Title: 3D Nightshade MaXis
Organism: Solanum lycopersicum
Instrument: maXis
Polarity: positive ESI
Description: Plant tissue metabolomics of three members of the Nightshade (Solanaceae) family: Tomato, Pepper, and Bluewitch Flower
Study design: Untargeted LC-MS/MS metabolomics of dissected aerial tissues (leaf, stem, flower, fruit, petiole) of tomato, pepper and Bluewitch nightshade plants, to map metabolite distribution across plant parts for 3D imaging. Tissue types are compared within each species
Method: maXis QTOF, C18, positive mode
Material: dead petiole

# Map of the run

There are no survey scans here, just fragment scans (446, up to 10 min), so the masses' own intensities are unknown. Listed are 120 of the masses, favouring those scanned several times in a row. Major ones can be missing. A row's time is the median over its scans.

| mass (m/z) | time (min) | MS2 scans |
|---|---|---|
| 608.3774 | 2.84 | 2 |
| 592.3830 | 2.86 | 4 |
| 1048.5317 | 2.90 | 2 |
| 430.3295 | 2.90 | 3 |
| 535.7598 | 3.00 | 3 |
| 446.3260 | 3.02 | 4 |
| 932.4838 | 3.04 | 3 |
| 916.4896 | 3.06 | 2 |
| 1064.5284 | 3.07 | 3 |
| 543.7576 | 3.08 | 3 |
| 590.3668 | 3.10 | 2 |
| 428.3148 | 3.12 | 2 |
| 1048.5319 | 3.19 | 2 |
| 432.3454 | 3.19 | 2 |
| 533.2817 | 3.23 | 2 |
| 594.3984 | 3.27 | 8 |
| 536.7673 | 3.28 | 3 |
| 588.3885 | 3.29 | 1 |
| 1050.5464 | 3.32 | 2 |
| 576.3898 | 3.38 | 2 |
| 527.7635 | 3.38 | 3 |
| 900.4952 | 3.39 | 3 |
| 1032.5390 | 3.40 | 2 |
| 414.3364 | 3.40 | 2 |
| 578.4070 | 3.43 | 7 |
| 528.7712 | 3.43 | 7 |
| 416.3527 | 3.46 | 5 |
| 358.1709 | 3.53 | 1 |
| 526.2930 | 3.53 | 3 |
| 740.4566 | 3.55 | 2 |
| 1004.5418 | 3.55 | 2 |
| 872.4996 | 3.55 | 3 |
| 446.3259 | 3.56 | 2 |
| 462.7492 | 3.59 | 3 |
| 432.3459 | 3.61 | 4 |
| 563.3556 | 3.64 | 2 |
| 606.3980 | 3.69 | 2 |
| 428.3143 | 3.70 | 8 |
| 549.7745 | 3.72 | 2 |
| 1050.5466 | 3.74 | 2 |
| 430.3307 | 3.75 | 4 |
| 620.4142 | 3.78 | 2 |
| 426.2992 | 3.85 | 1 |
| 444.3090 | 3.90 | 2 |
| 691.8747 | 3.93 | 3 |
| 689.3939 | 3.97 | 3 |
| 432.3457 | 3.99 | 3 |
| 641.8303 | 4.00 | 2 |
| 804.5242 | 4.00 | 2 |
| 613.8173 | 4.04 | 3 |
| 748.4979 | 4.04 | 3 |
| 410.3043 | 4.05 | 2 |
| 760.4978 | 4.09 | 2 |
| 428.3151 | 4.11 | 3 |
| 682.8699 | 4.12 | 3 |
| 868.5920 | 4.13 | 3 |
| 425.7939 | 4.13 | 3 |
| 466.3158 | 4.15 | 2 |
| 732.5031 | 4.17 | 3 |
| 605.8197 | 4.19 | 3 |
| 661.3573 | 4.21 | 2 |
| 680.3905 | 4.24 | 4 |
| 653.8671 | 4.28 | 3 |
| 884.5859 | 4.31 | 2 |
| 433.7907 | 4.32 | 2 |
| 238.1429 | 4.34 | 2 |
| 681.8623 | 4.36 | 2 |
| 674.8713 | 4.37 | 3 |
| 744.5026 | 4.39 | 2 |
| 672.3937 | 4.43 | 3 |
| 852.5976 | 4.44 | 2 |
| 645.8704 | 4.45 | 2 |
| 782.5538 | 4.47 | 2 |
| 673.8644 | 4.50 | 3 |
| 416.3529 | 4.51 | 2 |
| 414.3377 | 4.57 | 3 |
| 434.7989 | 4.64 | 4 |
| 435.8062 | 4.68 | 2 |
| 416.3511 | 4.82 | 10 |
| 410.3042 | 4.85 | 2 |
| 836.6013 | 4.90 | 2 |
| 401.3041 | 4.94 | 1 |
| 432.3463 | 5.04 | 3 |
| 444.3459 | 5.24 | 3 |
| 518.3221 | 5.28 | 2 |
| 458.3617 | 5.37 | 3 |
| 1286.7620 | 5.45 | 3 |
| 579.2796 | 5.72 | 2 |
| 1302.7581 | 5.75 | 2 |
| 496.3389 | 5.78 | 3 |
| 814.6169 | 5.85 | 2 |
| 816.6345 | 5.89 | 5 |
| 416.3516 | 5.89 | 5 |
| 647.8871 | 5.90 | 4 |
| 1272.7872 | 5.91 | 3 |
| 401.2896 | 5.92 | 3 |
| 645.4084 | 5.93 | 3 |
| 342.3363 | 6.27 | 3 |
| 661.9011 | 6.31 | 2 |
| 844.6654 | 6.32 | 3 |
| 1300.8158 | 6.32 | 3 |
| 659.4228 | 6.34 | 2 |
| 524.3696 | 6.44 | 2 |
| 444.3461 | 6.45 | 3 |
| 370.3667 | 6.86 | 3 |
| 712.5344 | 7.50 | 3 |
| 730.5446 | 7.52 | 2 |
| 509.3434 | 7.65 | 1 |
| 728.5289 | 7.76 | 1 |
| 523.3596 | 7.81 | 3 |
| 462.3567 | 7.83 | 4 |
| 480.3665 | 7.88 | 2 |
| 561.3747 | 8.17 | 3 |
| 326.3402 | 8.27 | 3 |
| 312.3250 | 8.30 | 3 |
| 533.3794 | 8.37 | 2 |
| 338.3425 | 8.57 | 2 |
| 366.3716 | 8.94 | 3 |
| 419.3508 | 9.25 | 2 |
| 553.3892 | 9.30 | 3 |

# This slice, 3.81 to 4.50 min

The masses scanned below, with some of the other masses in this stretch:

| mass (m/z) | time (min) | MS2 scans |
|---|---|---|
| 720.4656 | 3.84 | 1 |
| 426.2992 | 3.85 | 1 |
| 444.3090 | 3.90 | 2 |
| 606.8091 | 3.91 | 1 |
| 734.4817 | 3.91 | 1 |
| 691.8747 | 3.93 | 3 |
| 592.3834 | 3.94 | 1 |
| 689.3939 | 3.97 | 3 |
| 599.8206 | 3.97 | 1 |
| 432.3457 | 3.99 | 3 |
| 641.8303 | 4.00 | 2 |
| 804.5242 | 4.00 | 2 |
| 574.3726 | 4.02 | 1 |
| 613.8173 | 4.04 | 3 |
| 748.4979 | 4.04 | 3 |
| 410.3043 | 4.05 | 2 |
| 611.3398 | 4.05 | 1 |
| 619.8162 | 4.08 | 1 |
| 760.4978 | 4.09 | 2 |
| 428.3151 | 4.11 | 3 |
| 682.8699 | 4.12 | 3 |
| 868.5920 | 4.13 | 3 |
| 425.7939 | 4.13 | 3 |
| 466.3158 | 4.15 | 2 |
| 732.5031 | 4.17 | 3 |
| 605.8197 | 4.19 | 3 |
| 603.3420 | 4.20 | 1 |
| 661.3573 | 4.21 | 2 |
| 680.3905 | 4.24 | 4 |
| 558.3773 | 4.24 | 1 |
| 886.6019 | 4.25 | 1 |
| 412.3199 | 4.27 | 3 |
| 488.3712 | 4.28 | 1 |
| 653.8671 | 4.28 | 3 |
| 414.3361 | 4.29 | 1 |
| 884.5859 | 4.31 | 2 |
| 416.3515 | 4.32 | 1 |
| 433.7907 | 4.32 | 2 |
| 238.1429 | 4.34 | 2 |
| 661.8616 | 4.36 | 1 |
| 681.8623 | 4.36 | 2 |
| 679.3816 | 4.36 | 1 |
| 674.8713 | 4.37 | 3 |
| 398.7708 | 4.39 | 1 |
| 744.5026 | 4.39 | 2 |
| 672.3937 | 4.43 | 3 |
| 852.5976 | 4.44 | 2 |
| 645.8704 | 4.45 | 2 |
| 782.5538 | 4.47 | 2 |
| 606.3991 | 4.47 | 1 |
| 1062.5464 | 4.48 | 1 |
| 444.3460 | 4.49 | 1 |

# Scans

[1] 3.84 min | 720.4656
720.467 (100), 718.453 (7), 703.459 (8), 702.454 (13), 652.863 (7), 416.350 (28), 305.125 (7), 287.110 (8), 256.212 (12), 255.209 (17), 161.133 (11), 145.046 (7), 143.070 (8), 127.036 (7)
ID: Mass differences fit H2O to 702.454. No formula scored well. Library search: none.

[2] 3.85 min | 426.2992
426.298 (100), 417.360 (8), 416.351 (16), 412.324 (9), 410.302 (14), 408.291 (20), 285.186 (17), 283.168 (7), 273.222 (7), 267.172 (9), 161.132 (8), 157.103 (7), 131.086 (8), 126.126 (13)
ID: The ion is C27H40NO3+.

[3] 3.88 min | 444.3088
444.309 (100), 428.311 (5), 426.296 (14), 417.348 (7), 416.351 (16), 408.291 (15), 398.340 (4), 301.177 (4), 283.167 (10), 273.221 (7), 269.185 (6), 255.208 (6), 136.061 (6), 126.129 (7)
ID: Best ion formula, uncertain: C27H42NO4+. Another ion of the same compound would help confirm this.

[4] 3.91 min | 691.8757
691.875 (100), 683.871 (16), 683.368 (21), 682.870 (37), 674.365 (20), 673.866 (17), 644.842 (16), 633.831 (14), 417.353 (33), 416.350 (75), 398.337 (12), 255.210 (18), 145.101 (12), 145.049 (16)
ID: Mass differences fit H2O to 673.866. By mass alone: 145.101 C11H13+. No formula scored well. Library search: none.

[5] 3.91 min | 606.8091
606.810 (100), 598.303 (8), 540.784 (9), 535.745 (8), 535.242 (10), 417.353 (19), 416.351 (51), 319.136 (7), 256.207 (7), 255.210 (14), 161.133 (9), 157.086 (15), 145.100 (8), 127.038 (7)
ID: No formula scored well. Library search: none.

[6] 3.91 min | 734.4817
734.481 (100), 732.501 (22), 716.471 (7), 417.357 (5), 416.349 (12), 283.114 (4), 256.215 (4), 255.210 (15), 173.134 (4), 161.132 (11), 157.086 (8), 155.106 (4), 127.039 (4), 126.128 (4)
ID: Mass differences fit H2O to 716.471. No formula scored well. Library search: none.

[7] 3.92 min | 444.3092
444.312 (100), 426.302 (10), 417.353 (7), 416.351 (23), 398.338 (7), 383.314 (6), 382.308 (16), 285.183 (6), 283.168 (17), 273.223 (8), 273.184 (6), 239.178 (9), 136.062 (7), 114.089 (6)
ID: Best ion formula, uncertain: C27H42NO4+. This scan alone may not settle the call.

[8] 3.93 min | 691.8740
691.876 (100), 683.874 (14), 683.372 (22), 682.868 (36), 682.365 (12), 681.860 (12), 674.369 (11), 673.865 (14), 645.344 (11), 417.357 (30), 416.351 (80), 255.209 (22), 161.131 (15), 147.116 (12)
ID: Mass differences fit H2O to 673.865. No formula scored well. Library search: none.

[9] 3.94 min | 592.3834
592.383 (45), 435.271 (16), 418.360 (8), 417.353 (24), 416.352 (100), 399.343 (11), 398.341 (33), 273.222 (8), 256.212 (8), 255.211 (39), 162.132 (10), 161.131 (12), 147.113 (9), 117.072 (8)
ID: Ion C33H54NO8+, likely [M+H]+ of C33H53NO8; structure open. Confidence 0.80. Class: Steroids and steroid derivatives.
Peaks:
- 592.383 = C33H54NO8+ (precursor)
- 435.271 = C25H39O6+
- 398.341 = C27H44NO+
Possible structures for C33H53NO8 [M+H]+ (probability):
- 14% CC1CCC2(NC1)OC1CC3C4CCC5CC(OC6OC(C(=O)O)C(O)C(O)C6O)CCC5(C)C4CCC3(C)C1C2C (in silico)
- 86% something else

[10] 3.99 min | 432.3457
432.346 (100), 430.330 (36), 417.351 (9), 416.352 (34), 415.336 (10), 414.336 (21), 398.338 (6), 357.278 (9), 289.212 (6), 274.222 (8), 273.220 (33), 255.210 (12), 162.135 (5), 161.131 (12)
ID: Ion C27H46NO3+, likely [M+H]+ of C27H45NO3; structure open.

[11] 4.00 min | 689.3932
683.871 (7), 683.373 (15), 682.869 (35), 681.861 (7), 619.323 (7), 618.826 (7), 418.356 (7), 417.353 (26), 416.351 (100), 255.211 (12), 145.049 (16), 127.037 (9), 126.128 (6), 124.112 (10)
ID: By mass alone: 124.112 C8H14N+. No formula scored well. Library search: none.

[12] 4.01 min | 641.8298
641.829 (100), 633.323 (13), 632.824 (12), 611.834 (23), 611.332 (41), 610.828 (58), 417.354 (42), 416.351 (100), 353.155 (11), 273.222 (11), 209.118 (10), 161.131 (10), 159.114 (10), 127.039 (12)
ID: No formula scored well. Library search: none.

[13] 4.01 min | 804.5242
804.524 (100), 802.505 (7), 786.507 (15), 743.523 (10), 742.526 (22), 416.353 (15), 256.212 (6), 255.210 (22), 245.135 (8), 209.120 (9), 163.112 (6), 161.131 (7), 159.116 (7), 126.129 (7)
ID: By mass alone: 163.112 C11H15O+. No formula scored well. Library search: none.

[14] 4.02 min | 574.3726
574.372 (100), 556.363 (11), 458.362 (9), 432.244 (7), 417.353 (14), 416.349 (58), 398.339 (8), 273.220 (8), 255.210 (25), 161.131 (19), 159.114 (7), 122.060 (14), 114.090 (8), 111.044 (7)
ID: Best ion formula, uncertain: C33H52NO7+. Confidence 0.59.
Peaks:
- 574.372 = C33H52NO7+ (precursor)
- 556.363 = C33H50NO6+ (H2O lost)
- 458.362 = C29H48NO3+
- 398.339 = C27H44NO+
- 122.060 = C7H8NO+
- 114.090 = C6H12NO+
- 111.044 = C6H7O2+

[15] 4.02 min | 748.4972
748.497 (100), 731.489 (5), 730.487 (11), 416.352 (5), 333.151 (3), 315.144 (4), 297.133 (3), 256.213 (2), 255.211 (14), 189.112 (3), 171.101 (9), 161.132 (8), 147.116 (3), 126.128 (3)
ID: Best ion formula, uncertain: C42H70NO10+. Confidence 0.70.
Peaks:
- 748.497 = C42H70NO10+ (precursor)
- 730.487 = C42H68NO9+ (H2O lost)
- 315.144 = C15H23O7+
- 297.133 = C15H21O6+
- 189.112 = C9H17O4+
- 171.101 = C9H15O3+

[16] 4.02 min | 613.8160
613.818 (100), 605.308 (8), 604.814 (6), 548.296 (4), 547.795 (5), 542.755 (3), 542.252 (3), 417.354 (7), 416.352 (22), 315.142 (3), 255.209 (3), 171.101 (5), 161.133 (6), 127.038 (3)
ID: No formula scored well. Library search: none.

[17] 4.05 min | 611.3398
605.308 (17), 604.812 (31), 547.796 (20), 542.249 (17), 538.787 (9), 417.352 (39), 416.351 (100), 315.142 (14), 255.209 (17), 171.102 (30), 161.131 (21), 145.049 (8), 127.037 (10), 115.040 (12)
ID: No formula scored well. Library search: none.

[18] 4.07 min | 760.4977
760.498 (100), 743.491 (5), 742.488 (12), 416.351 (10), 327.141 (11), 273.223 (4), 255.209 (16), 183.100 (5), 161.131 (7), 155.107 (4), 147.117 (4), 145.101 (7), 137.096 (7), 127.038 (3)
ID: Best ion formula, uncertain: C43H70NO10+. Confidence 0.60.
Peaks:
- 760.498 = C43H70NO10+ (precursor)
- 742.488 = C43H68NO9+ (H2O lost)
- 155.107 = C9H15O2+
- 145.101 = C11H13+
- 137.096 = C9H13O+

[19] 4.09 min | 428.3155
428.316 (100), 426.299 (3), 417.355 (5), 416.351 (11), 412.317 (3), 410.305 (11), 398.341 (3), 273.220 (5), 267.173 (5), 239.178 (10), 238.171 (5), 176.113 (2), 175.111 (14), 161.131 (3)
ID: Ion C27H42NO3+, likely [M+H]+ of C27H41NO3; structure open. Confidence 0.96.
Peaks:
- 428.316 = C27H42NO3+ (precursor)
- 410.305 = C27H40NO2+ (H2O lost)
- 267.173 = C19H23O+
- 239.178 = C18H23+
- 175.111 = C12H15O+

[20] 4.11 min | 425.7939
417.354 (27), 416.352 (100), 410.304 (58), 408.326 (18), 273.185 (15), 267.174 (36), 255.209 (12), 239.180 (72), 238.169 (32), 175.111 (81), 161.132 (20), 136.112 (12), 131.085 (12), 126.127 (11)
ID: By mass alone: 136.112 C9H14N+. No formula scored well. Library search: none.

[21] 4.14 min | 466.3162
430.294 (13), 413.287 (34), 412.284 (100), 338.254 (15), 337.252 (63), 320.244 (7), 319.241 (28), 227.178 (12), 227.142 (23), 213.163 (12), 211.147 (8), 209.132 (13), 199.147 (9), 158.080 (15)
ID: [M+H]+ of C26H43NO6. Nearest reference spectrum glycocholic acid, OC1CC2CC(O)CCC2(C)C2CC(O)C3(C)C(C(C)CCC(=O)NCC(=O)O)CCC3C12; the fit is partial, so an isomer is as likely.
Peaks:
- 430.294 = C26H40NO4+ (2 H2O lost)
- 412.284 = C26H38NO3+ (3 H2O lost)
- 337.252 = C24H33O+
- 319.241 = C24H31+
- 227.178 = C17H23+
- 227.142 = C16H19O+
- 213.163 = C16H21+
- 211.147 = C16H19+
- 209.132 = C16H17+
- 199.147 = C15H19+
- 158.080 = C7H12NO3+

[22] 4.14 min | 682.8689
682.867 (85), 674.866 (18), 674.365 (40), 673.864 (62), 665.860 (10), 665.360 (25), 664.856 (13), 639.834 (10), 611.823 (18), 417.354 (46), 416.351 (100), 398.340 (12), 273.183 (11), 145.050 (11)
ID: Mass differences fit H2O to 664.856. No formula scored well. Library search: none.

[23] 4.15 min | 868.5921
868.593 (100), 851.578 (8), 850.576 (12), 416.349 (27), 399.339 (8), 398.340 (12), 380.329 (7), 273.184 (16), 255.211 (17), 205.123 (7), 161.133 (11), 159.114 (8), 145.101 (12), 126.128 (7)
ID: By mass alone: 145.101 C11H13+. No formula scored well. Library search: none.

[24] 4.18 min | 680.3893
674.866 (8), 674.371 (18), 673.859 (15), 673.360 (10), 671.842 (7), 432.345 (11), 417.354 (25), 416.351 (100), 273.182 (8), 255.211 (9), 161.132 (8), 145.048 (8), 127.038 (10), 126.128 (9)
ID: No formula scored well. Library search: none.

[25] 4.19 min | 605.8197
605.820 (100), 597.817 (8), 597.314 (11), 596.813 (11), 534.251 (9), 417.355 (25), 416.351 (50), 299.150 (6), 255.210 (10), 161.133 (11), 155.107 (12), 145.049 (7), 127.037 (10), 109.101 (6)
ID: By mass alone: 109.101 C8H13+. No formula scored well. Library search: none.

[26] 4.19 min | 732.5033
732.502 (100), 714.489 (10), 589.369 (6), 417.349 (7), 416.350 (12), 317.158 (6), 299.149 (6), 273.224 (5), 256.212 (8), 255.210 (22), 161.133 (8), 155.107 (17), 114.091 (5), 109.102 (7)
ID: Best ion formula, uncertain: C42H70NO9+. Confidence 0.67.
Peaks:
- 732.502 = C42H70NO9+ (precursor)
- 714.489 = C42H68NO8+ (H2O lost)
- 589.369 = C34H53O8+
- 417.349 = C31H45+
- 317.158 = C15H25O7+
- 299.149 = C15H23O6+
- 155.107 = C9H15O2+
- 114.091 = C6H12NO+
- 109.102 = C8H13+

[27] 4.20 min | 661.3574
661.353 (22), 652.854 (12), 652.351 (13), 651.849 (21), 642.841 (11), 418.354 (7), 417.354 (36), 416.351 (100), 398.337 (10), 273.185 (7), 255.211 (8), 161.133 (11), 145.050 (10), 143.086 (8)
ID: By mass alone: 143.086 C11H11+. No formula scored well. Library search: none.

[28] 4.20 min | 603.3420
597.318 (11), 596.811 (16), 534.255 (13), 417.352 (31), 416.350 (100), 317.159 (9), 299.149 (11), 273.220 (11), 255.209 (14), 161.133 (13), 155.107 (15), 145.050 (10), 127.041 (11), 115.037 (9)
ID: No formula scored well. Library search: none.

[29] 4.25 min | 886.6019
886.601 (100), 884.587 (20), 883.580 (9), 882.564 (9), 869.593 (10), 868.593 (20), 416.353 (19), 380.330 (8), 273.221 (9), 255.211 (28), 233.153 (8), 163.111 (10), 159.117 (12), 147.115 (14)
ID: Mass differences fit H2O to 868.593. By mass alone: 159.117 C12H15+. No formula scored well. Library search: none.

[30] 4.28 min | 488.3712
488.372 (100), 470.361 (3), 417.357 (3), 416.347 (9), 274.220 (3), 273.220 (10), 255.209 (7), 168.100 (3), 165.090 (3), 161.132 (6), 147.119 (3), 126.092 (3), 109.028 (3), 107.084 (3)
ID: Best ion formula, uncertain: C30H50NO4+. Confidence 0.80.
Peaks:
- 488.372 = C30H50NO4+ (precursor)
- 470.361 = C30H48NO3+ (H2O lost)
- 165.090 = C10H13O2+
- 126.092 = C7H12NO+
- 109.028 = C6H5O2+
Possible structures (probability):
- 34% CC1CCC2(OC1)OC1CC3C4CCC5CC(OC(=O)C(C)N)CCC5(C)C4CCC3(C)C1C2C as [M+H]+
- 4% C=CC(=O)OC1CCC2(C)C(CCC3C2CCC2(C)C3CC3OC4(CCC(C)CO4)C(C)C32)C1 as [M+NH4]+
- 62% something else

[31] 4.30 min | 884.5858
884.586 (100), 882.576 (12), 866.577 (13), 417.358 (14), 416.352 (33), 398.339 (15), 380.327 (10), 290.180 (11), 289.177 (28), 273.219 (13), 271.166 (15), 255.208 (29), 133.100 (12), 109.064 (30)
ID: Mass differences fit H2O to 866.577. No formula scored well. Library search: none.

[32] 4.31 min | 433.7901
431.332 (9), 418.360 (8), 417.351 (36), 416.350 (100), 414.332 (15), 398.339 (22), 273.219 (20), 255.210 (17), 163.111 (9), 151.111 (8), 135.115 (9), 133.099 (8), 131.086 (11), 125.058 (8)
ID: By mass alone: 131.086 C10H11+. No formula scored well. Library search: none.

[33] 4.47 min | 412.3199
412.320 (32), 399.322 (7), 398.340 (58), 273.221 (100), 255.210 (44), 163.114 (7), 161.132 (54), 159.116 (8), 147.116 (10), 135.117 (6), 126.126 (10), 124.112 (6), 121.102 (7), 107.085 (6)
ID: The ion is C27H42NO2+. Confidence 0.92. Class: Steroids and steroid derivatives.
Peaks:
- 412.320 = C27H42NO2+ (precursor)
- 159.116 = C12H15+
- 135.117 = C10H15+
- 124.112 = C8H14N+
- 121.102 = C9H13+
- 107.085 = C8H11+

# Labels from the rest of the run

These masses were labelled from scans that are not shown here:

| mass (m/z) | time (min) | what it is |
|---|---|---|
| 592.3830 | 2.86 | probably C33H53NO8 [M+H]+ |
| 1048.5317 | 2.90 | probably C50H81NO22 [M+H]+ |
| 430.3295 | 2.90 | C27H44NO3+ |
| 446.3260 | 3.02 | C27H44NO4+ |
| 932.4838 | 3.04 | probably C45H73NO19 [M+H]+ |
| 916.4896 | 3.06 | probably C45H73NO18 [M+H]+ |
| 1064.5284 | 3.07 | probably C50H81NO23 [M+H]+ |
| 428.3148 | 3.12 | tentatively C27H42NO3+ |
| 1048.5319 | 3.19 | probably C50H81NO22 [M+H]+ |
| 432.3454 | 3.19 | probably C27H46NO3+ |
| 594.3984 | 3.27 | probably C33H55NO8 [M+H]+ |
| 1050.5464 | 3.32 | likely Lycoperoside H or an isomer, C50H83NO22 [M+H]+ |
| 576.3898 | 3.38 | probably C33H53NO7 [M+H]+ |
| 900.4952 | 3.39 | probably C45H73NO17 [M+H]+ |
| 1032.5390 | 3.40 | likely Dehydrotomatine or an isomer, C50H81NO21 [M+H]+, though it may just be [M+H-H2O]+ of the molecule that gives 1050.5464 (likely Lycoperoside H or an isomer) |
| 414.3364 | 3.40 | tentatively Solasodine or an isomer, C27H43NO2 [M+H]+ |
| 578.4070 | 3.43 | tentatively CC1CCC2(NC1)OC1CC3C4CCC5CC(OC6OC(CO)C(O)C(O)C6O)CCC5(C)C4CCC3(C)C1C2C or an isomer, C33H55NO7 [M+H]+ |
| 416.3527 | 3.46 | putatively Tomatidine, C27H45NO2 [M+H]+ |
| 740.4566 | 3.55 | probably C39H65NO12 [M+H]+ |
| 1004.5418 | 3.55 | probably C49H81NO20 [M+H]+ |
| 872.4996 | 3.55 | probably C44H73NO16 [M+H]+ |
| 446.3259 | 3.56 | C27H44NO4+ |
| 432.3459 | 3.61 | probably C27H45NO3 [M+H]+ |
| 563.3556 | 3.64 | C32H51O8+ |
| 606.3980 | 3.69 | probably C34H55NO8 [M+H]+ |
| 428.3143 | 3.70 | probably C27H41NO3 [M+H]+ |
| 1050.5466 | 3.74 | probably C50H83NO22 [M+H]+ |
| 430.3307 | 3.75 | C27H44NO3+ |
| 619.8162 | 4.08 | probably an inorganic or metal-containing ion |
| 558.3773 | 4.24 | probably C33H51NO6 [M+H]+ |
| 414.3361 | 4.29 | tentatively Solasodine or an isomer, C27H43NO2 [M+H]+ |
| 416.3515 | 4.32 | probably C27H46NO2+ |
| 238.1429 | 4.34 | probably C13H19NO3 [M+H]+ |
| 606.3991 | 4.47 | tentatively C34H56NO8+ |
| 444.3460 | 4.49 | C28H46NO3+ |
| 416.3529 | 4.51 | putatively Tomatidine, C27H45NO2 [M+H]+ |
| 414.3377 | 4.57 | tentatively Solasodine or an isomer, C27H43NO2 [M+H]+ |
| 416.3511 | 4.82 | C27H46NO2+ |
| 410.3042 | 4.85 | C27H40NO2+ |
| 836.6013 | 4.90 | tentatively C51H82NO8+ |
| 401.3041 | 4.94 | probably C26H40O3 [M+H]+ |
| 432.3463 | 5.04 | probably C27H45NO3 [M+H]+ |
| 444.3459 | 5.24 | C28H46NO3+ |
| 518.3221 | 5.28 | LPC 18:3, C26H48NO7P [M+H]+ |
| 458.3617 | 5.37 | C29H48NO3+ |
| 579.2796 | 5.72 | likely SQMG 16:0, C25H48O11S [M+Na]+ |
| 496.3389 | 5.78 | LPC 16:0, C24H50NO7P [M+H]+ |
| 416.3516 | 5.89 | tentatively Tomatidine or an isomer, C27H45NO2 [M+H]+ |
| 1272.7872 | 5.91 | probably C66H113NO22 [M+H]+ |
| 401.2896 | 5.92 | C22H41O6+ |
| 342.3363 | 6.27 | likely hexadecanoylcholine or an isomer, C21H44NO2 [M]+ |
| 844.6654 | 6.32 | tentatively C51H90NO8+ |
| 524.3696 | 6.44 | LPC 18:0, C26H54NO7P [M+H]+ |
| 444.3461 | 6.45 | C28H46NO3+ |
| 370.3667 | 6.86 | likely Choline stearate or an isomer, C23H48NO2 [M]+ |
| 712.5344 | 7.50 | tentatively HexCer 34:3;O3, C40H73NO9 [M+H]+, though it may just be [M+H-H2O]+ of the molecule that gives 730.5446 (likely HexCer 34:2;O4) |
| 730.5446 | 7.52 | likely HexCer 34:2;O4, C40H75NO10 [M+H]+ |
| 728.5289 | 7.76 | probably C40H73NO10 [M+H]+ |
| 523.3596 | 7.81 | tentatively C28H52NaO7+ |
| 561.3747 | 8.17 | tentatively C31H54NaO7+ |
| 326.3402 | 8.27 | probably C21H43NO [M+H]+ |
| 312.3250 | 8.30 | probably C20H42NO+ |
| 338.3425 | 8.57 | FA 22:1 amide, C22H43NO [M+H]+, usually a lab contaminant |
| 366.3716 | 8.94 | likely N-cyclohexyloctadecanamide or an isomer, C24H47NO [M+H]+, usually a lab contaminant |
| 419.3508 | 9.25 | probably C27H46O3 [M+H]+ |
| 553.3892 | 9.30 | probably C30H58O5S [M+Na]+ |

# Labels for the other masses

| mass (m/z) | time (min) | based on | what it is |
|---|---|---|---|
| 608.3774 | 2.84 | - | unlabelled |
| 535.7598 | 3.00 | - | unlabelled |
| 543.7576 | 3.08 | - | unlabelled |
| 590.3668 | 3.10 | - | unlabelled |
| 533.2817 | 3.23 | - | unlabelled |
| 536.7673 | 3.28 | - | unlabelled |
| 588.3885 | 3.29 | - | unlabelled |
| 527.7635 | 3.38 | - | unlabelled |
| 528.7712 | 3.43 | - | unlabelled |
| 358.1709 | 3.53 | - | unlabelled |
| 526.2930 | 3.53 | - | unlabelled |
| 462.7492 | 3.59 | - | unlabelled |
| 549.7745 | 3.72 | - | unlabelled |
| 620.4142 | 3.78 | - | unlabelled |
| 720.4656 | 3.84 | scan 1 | unlabelled |
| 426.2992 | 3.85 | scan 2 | probably C27H40NO3+ |
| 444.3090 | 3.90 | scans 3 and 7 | tentatively C27H42NO4+ |
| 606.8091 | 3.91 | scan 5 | unlabelled |
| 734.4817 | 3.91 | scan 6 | unlabelled |
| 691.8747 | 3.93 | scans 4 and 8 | unlabelled |
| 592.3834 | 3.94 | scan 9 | probably C33H53NO8 [M+H]+ |
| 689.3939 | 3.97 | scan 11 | unlabelled |
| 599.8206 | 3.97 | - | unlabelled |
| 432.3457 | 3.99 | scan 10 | probably C27H45NO3 [M+H]+ |
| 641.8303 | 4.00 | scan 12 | unlabelled |
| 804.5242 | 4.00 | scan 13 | unlabelled |
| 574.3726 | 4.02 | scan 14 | tentatively C33H52NO7+ |
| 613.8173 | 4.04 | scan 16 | unlabelled |
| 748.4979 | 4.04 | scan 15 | tentatively C42H70NO10+ |
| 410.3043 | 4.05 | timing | probably [M+H-H2O]+ of the molecule that gives 428.3151 (C27H41NO3) |
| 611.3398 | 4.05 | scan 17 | unlabelled |
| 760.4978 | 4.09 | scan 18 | tentatively C43H70NO10+ |
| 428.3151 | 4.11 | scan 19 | probably C27H41NO3 [M+H]+ |
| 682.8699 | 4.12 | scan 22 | unlabelled |
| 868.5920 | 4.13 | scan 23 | unlabelled |
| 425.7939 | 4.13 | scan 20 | unlabelled |
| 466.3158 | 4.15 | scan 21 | tentatively glycocholic acid or an isomer, C26H43NO6 [M+H]+ |
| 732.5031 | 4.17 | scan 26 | tentatively C42H70NO9+ |
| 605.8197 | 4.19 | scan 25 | unlabelled |
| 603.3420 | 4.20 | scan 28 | unlabelled |
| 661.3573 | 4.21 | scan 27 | unlabelled |
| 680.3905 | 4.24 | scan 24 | unlabelled |
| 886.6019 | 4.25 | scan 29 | unlabelled |
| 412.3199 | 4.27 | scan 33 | C27H42NO2+ |
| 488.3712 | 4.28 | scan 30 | tentatively C30H50NO4+ |
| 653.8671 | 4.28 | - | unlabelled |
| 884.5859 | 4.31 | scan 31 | unlabelled |
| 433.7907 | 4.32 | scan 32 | unlabelled |
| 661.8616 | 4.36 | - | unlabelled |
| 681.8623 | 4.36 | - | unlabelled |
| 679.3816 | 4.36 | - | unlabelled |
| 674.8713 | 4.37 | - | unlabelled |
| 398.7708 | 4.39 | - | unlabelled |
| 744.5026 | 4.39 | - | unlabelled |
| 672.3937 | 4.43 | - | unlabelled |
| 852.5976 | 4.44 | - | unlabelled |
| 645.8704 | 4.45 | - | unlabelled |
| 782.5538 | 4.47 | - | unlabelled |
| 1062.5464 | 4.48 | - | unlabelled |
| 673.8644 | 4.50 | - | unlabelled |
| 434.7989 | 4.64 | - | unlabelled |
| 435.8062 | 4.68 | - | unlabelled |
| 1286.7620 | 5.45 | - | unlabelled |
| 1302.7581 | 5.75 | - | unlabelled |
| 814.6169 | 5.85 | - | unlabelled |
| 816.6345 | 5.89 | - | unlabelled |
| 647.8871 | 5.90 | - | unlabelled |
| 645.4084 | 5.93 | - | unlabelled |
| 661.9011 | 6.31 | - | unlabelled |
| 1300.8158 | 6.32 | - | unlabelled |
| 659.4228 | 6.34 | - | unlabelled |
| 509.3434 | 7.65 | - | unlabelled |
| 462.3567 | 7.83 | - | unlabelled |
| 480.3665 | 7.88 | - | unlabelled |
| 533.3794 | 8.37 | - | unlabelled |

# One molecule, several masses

- At 4.11 min, 2 masses probably come from one molecule, C27H41NO3: 428.3151 [M+H]+ and 410.3043 [M+H-H2O]+.